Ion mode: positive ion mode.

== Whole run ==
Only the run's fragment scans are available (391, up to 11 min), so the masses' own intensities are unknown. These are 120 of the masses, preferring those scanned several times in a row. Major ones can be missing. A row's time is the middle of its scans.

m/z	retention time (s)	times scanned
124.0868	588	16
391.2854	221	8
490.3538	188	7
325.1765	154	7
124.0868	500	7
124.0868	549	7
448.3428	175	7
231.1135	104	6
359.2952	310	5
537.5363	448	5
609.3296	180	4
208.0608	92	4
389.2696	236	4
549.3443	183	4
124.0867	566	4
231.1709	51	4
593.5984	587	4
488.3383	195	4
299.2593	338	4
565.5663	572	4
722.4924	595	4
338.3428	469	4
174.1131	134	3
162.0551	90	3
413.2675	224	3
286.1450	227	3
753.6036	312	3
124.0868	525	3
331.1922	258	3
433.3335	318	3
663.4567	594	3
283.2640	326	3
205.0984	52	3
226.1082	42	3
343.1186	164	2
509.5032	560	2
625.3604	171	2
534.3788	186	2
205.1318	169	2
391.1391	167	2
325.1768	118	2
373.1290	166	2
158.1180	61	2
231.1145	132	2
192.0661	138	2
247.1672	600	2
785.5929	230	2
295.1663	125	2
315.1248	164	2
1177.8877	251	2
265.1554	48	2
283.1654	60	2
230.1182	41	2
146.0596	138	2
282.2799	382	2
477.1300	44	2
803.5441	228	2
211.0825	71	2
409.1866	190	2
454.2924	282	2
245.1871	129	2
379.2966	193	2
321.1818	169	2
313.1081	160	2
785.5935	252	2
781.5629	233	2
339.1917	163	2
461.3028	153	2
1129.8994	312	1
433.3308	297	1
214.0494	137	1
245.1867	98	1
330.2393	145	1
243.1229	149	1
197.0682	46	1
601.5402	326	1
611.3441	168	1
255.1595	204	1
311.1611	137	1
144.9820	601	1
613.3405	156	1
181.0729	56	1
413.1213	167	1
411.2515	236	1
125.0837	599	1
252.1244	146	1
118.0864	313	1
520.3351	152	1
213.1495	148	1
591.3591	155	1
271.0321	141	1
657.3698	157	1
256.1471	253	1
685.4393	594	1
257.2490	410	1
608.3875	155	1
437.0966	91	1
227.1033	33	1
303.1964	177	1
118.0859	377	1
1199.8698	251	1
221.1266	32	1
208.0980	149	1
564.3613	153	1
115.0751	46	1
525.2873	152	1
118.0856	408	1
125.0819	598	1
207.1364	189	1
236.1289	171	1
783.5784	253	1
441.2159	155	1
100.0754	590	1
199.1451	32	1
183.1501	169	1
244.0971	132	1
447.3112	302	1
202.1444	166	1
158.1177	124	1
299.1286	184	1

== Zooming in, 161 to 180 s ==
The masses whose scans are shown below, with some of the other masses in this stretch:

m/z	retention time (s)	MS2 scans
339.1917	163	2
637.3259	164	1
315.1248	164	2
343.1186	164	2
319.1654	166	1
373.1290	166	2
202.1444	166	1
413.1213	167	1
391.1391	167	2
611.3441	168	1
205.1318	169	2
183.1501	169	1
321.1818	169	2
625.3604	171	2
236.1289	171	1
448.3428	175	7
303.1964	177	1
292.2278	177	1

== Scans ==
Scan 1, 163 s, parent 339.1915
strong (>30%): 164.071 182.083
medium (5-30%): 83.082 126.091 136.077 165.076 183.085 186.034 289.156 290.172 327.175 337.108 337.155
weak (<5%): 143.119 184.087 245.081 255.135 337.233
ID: Best ion formula, uncertain: C17H27N2O5+. Estimated probability 0.52.
Peak assignments: m/z 126.091 C7H12NO+; m/z 136.077 C8H10NO+; m/z 143.119 C7H15N2O+ loss of C10H12O4; m/z 164.071 C9H10NO2+ loss of C8H17NO3; m/z 182.083 C12H10N2+•; m/z 255.135 C12H19N2O4+ loss of C5H8O; m/z 289.156 C16H21N2O3+

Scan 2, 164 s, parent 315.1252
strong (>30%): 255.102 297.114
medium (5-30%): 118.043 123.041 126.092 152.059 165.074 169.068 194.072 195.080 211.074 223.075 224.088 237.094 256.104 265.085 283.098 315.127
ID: Best ion formula, uncertain: C18H19O5+. This scan alone may not settle the call. Estimated probability 0.83.
Peak assignments: m/z 194.072 C14H10O+•; m/z 195.080 C14H11O+ loss of C4H8O4; m/z 211.074 C14H11O2+ loss of C4H8O3; m/z 223.075 C15H11O2+ loss of C3H8O3; m/z 255.102 C16H15O3+ loss of C2H4O2; m/z 265.085 C17H13O3+; m/z 283.098 C17H15O4+ loss of CH4O
Possible structures for C18H18O5 [M+H]+ (probability): Cc1oc2c(C)c3oc(=O)c(CCC(=O)O)c(C)c3cc2c1C: 10%; something else: 90%

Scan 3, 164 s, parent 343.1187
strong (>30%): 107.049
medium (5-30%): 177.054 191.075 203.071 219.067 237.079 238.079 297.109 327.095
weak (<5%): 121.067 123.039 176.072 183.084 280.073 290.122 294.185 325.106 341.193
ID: Ion C19H19O6+, likely [M+H]+ of C19H18O6; structure open. Estimated probability 0.74.
Peak assignments: m/z 107.049 C7H7O+; m/z 177.054 C10H9O3+ loss of C9H10O3; m/z 203.071 C12H11O3+ loss of C7H8O3; m/z 325.106 C19H17O5+ loss of H2O

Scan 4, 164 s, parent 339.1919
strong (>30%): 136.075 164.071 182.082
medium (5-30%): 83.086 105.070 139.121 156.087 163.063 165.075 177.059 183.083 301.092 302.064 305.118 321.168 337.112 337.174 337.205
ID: Best ion formula, uncertain: C17H27N2O5+. This scan alone may not settle the call. Estimated probability 0.72.
Peak assignments: m/z 83.086 C6H11+; m/z 105.070 C8H9+; m/z 136.075 C8H10NO+; m/z 163.063 C9H9NO2+•; m/z 164.071 C9H10NO2+ loss of C8H17NO3; m/z 182.082 C9H12NO3+ loss of C8H15NO2

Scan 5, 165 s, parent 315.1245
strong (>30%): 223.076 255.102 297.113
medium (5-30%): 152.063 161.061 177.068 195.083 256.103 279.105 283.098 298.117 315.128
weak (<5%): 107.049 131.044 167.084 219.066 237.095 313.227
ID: Ion C18H19O5+, likely [M+H]+ of C18H18O5; structure open. Estimated probability 0.73.
Peak assignments: m/z 223.076 C15H11O2+ loss of C3H8O3; m/z 255.102 C16H15O3+ loss of C2H4O2; m/z 283.098 C17H15O4+ loss of CH4O; m/z 297.113 C18H17O4+ loss of H2O

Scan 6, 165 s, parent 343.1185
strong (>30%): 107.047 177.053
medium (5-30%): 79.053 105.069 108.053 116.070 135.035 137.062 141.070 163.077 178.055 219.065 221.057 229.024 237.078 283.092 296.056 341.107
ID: Best ion formula, uncertain: C19H19O6+. This scan alone may not settle the call. Much of the strong signal is not assigned to this ion.

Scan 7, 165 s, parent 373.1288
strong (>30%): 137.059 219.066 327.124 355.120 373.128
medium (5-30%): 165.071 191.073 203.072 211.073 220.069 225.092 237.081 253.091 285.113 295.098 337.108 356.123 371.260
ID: Ion C20H21O7+, likely [M+H]+ of C20H20O7; structure open. Estimated probability 0.83.
Peak assignments: m/z 137.059 C8H9O2+; m/z 219.066 C12H11O4+ loss of C8H10O3; m/z 225.092 C15H13O2+ loss of C5H8O5; m/z 285.113 C17H17O4+ loss of C3H4O3; m/z 327.124 C19H19O5+ loss of CH2O2; m/z 337.108 C20H17O5+ loss of 2 H2O; m/z 355.120 C20H19O6+ loss of H2O; m/z 373.128 C20H21O7+ (precursor)

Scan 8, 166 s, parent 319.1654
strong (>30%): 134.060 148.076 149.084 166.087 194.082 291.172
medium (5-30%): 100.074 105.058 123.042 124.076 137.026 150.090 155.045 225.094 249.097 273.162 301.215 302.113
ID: Ion C17H23N2O4+, likely [M+H]+ of C17H22N2O4; structure open. Estimated probability 0.83.
Peak assignments: m/z 105.058 C7H7N+•; m/z 124.076 C7H10NO+ loss of C10H13NO3; m/z 134.060 C8H8NO+ loss of C9H15NO3; m/z 148.076 C9H10NO+ loss of C8H13NO3; m/z 149.084 C9H11NO+•; m/z 155.045 C6H7N2O3+ loss of C11H16O; m/z 166.087 C9H12NO2+ loss of C8H11NO2; m/z 194.082 C10H12NO3+ loss of C7H11NO; m/z 291.172 C16H23N2O3+ loss of CO
Possible structures for C17H22N2O4 [M+H]+ (probability): CCc1c(Cc2[nH]c(C(=O)O)c(C)c2CC)[nH]c(C(=O)O)c1C: 15%; COc1ccc([NH2+][O-])c(CCCc2cc(OC)ccc2[NH2+][O-])c1 (in silico): 4%; something else: 81%

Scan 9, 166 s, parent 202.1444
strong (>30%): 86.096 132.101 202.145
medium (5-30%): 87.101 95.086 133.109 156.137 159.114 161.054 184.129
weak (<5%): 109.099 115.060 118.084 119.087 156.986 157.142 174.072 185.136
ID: The ion is C10H20NO3+. This scan alone may not settle the call.

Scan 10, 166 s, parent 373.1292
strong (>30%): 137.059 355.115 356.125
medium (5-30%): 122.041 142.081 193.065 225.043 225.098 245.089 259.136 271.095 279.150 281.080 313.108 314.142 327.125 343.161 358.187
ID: Best ion formula, uncertain: C20H21O7+. Estimated probability 0.54.
Peak assignments: m/z 137.059 C8H9O2+; m/z 193.065 C14H9O+ loss of C6H12O6; m/z 271.095 C16H15O4+ loss of C4H6O3; m/z 281.080 C17H13O4+ loss of C3H8O3; m/z 313.108 C18H17O5+ loss of C2H4O2; m/z 355.115 C20H19O6+ loss of H2O; m/z 356.125 C20H20O6+•

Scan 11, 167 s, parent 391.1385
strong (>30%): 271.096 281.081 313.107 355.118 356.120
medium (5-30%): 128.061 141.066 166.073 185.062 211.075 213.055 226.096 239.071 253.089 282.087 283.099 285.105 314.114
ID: Ion C20H23O8+, likely [M+H]+ of C20H22O8; structure open. Estimated probability 0.81.
Peak assignments: m/z 128.061 C10H8+•; m/z 211.075 C14H11O2+ loss of C6H12O6; m/z 213.055 C13H9O3+ loss of C7H14O5; m/z 239.071 C15H11O3+ loss of C5H12O5; m/z 271.096 C16H15O4+ loss of C4H8O4; m/z 281.081 C17H13O4+; m/z 282.087 C17H14O4+•; m/z 313.107 C18H17O5+ loss of C2H6O3; m/z 314.114 C18H18O5+•; m/z 355.118 C20H19O6+ loss of 2 H2O
Possible structures for C20H22O8 [M+H]+ (probability): COc1cc(CCC(=O)O)cc(-c2cc(CCC(=O)O)cc(OC)c2O)c1O: 30%; COc1ccc(-c2c(CCC(=O)O)cc(OC)c(OC)c2OC)c(C(=O)O)c1: 4%; something else: 66%

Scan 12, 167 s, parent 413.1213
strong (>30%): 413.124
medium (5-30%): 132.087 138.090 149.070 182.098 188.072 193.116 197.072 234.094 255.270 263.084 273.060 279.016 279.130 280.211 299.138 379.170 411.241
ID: Elutes with scan 11, and the two masses fit one molecule, C20H22O8, as [M+H]+ there and [M+Na]+ here. The ion is then C20H22NaO8+.

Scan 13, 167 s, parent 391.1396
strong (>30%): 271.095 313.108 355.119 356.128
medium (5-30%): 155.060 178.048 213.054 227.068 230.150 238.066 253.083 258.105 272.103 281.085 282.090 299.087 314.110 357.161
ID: Best ion formula, uncertain: C20H23O8+. Estimated probability 0.60.
Peak assignments: m/z 213.054 C13H9O3+ loss of C7H14O5; m/z 271.095 C16H15O4+ loss of C4H8O4; m/z 272.103 C16H16O4+•; m/z 313.108 C18H17O5+ loss of C2H6O3; m/z 355.119 C20H19O6+ loss of 2 H2O

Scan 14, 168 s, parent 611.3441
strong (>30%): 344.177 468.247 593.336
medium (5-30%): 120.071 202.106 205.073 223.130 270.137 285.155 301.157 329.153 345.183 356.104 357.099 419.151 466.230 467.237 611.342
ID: Ion C33H47N4O7+, likely [M+H]+ of C33H46N4O7; structure open. Estimated probability 0.88. Likely class: Tetrapyrroles and derivatives. This scan alone may not settle the call.
Peak assignments: m/z 223.130 C8H19N2O5+; m/z 270.137 C16H18N2O2+•; m/z 285.155 C12H21N4O4+; m/z 329.153 C23H21O2+; m/z 344.177 C22H22N3O+; m/z 357.099 C19H17O7+; m/z 466.230 C26H32N3O5+ loss of C7H15NO2; m/z 468.247 C26H34N3O5+ loss of C7H13NO2; m/z 593.336 C33H45N4O6+ loss of H2O; m/z 611.342 C33H47N4O7+ (precursor)
Possible structures for C33H46N4O7 [M+H]+ (probability): CCC1C(C=C2NC(Cc3[nH]c(CC4NC(=O)C(C(C)O)=C4C)c(C)c3CCC(=O)O)=C(CCC(=O)O)C2C)NC(=O)C1C: 6%; CC=C1C(O)NC(Cc2[nH]c(C=c3[nH]c(=C(O)C4NC(=O)C(C)C4CC)c(C)c3CCC(=O)O)c(CCC(=O)O)c2C)C1C: 4%; something else: 90%

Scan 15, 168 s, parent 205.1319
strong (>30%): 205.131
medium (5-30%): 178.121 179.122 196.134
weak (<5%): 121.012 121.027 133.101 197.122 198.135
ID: Best ion formula, uncertain: C10H18N2NaO+. This scan alone may not settle the call. Estimated probability 0.89.
Peak assignments: m/z 133.101 C10H13+; m/z 178.121 C9H17NNaO+ loss of HCN; m/z 205.131 C10H18N2NaO+ (precursor)

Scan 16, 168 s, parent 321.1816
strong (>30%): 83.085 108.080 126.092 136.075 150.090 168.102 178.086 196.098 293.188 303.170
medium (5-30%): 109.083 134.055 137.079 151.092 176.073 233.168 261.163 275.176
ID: Ion C17H25N2O4+, likely [M+H]+ of C17H24N2O4; structure open. This scan alone may not settle the call. Estimated probability 0.89.
Peak assignments: m/z 83.085 C6H11+; m/z 108.080 C7H10N+; m/z 126.092 C7H12NO+ loss of C10H13NO3; m/z 136.075 C8H10NO+ loss of C9H15NO3; m/z 150.090 C9H12NO+ loss of C8H13NO3; m/z 168.102 C9H14NO2+ loss of C8H11NO2; m/z 178.086 C10H12NO2+ loss of C7H13NO2; m/z 196.098 C10H14NO3+ loss of C7H11NO; m/z 275.176 C16H23N2O2+ loss of CH2O2; m/z 303.170 C17H23N2O3+ loss of H2O

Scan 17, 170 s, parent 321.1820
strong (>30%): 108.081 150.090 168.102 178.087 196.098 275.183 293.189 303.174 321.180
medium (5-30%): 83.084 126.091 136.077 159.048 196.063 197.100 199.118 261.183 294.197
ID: The ion is C17H25N2O4+. This scan alone may not settle the call.

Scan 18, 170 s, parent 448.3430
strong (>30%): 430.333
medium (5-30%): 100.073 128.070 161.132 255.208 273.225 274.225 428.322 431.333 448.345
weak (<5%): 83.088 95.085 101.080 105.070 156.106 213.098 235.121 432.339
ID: The ion is C27H46NO4+. Estimated probability 0.98. Likely class: Steroids and steroid derivatives. This scan alone may not settle the call.
Peak assignments: m/z 128.070 C6H10NO2+; m/z 161.132 C12H17+; m/z 430.333 C27H44NO3+ loss of H2O; m/z 448.345 C27H46NO4+ (precursor)

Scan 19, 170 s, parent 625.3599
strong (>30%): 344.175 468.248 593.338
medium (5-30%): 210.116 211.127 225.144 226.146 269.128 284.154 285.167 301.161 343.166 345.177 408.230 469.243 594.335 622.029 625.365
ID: Ion C34H49N4O7+, likely [M+H]+ of C34H48N4O7; structure open. This scan alone may not settle the call. Estimated probability 0.87.
Peak assignments: m/z 210.116 C14H14N2+•; m/z 225.144 C8H21N2O5+; m/z 226.146 C15H18N2+•; m/z 269.128 C16H17N2O2+; m/z 284.154 C22H20+•; m/z 343.166 C19H23N2O4+; m/z 344.175 C22H22N3O+; m/z 408.230 C24H30N3O3+; m/z 468.248 C26H34N3O5+ loss of C8H15NO2; m/z 469.243 C25H33N4O5+ loss of C9H16O2; m/z 625.365 C34H49N4O7+ (precursor)

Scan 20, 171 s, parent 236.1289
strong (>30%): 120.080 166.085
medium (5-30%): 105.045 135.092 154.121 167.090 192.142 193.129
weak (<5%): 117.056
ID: Phe-C4:0, CCCC(=O)NC(Cc1ccccc1)C(=O)O or a close isomer (C13H17NO3, [M+H]+). Estimated probability 0.97. Likely class: Carboxylic acids and derivatives.
Peak assignments: m/z 120.080 C8H10N+ loss of C5H8O3; m/z 166.085 C9H12NO2+ loss of C4H6O
Possible structures for C13H17NO3 [M+H]+ (probability): Phe-C4:0, CCCC(=O)NC(Cc1ccccc1)C(=O)O: 22%; 2-(2-methylpropanoylamino)-3-phenylpropanoic acid, CC(C)C(=O)NC(Cc1ccccc1)C(=O)O: 8%; something else: 70%

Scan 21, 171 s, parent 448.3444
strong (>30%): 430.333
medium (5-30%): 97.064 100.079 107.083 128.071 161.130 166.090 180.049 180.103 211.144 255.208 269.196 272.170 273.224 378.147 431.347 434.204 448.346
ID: Best ion formula, uncertain: C27H46NO4+. Estimated probability 0.59. Likely class: Steroids and steroid derivatives.
Peak assignments: m/z 97.064 C6H9O+; m/z 128.071 C6H10NO2+; m/z 180.103 C10H14NO2+; m/z 430.333 C27H44NO3+ loss of H2O; m/z 448.346 C27H46NO4+ (precursor)

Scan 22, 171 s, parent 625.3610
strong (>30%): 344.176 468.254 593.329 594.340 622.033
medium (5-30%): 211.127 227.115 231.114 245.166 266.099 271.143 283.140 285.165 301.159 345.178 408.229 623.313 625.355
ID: Ion C34H49N4O7+, likely [M+H]+ of C34H48N4O7; structure open. This scan alone may not settle the call. Estimated probability 0.86.
Peak assignments: m/z 231.114 C13H15N2O2+; m/z 245.166 C15H21N2O+; m/z 266.099 C8H16N3O7+; m/z 271.143 C16H19N2O2+; m/z 283.140 C12H19N4O4+; m/z 301.159 C22H21O+; m/z 344.176 C22H22N3O+; m/z 408.229 C24H30N3O3+; m/z 468.254 C31H34NO3+; m/z 593.329 C33H45N4O6+ loss of CH4O; m/z 594.340 C33H46N4O6+•; m/z 625.355 C34H49N4O7+ (precursor)

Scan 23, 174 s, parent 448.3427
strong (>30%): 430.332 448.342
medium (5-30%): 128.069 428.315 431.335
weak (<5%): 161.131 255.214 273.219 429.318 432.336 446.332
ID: The ion is C27H46NO4+. This scan alone may not settle the call. Estimated probability 0.93.
Peak assignments: m/z 273.219 C19H29O+ loss of C8H17NO3; m/z 430.332 C27H44NO3+ loss of H2O; m/z 448.342 C27H46NO4+ (precursor)

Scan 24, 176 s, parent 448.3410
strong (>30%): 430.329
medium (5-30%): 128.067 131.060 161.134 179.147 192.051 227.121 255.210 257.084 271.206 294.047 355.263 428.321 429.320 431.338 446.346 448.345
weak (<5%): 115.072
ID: Best ion formula, uncertain: C27H46NO4+. Estimated probability 0.80. Likely class: Steroids and steroid derivatives.
Peak assignments: m/z 255.210 C19H27+ loss of C8H19NO4; m/z 271.206 C19H27O+ loss of C8H19NO3; m/z 355.263 C24H35O2+; m/z 430.329 C27H44NO3+ loss of H2O; m/z 431.338 C27H45NO3+•; m/z 448.345 C27H46NO4+ (precursor)

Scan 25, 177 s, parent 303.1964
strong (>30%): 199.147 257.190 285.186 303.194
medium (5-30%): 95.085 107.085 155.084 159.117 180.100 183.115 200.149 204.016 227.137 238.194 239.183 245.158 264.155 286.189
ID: The ion is C19H27O3+. Estimated probability 0.99.
Peak assignments: m/z 95.085 C7H11+; m/z 107.085 C8H11+ loss of C11H16O3; m/z 159.117 C12H15+ loss of C7H12O3; m/z 199.147 C15H19+ loss of C4H8O3; m/z 257.190 C18H25O+ loss of CH2O2; m/z 285.186 C19H25O2+ loss of H2O; m/z 303.194 C19H27O3+ (precursor)

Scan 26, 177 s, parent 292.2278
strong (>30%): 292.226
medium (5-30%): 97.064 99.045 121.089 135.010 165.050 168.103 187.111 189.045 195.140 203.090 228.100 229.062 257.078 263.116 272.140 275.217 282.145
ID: Best ion formula, uncertain: C18H30NO2+.

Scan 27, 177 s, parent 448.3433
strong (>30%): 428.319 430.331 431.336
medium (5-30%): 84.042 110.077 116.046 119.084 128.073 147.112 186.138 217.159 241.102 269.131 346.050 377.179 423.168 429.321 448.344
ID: The ion is C27H46NO4+.

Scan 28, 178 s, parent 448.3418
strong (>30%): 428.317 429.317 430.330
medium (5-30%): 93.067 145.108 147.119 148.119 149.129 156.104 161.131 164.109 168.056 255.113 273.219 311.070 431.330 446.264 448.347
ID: The ion is C27H46NO4+.

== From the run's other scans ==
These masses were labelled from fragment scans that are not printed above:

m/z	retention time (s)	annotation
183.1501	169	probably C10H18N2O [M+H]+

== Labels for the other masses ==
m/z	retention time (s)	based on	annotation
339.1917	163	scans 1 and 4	tentatively C17H27N2O5+
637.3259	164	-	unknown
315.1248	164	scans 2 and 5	probably C18H18O5 [M+H]+
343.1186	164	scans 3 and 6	probably C19H18O6 [M+H]+
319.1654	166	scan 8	probably C17H22N2O4 [M+H]+
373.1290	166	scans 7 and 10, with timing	probably [M+H-H2O]+ of the molecule that gives 391.1391 (C20H22O8)
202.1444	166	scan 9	probably C10H20NO3+
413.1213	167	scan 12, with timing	probably [M+Na]+ of the molecule that gives 391.1391 (C20H22O8)
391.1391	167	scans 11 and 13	probably C20H22O8 [M+H]+
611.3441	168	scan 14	probably C33H46N4O7 [M+H]+
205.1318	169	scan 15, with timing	probably [M+Na]+ of the molecule that gives 183.1501 (C10H18N2O)
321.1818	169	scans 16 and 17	probably C17H24N2O4 [M+H]+
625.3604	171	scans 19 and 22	probably C34H48N4O7 [M+H]+
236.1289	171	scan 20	Phe-C4:0 or an isomer, C13H17NO3 [M+H]+
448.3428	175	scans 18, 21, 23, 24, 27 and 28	probably C27H46NO4+
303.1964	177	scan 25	C19H27O3+
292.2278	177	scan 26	tentatively C18H30NO2+

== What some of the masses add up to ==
- At 167 s, 3 masses probably come from one molecule, C20H22O8: 391.1391 [M+H]+, 413.1213 [M+Na]+ and 373.1290 [M+H-H2O]+.
- At 169 s, 2 masses probably come from one molecule, C10H18N2O: 183.1501 [M+H]+ and 205.1318 [M+Na]+.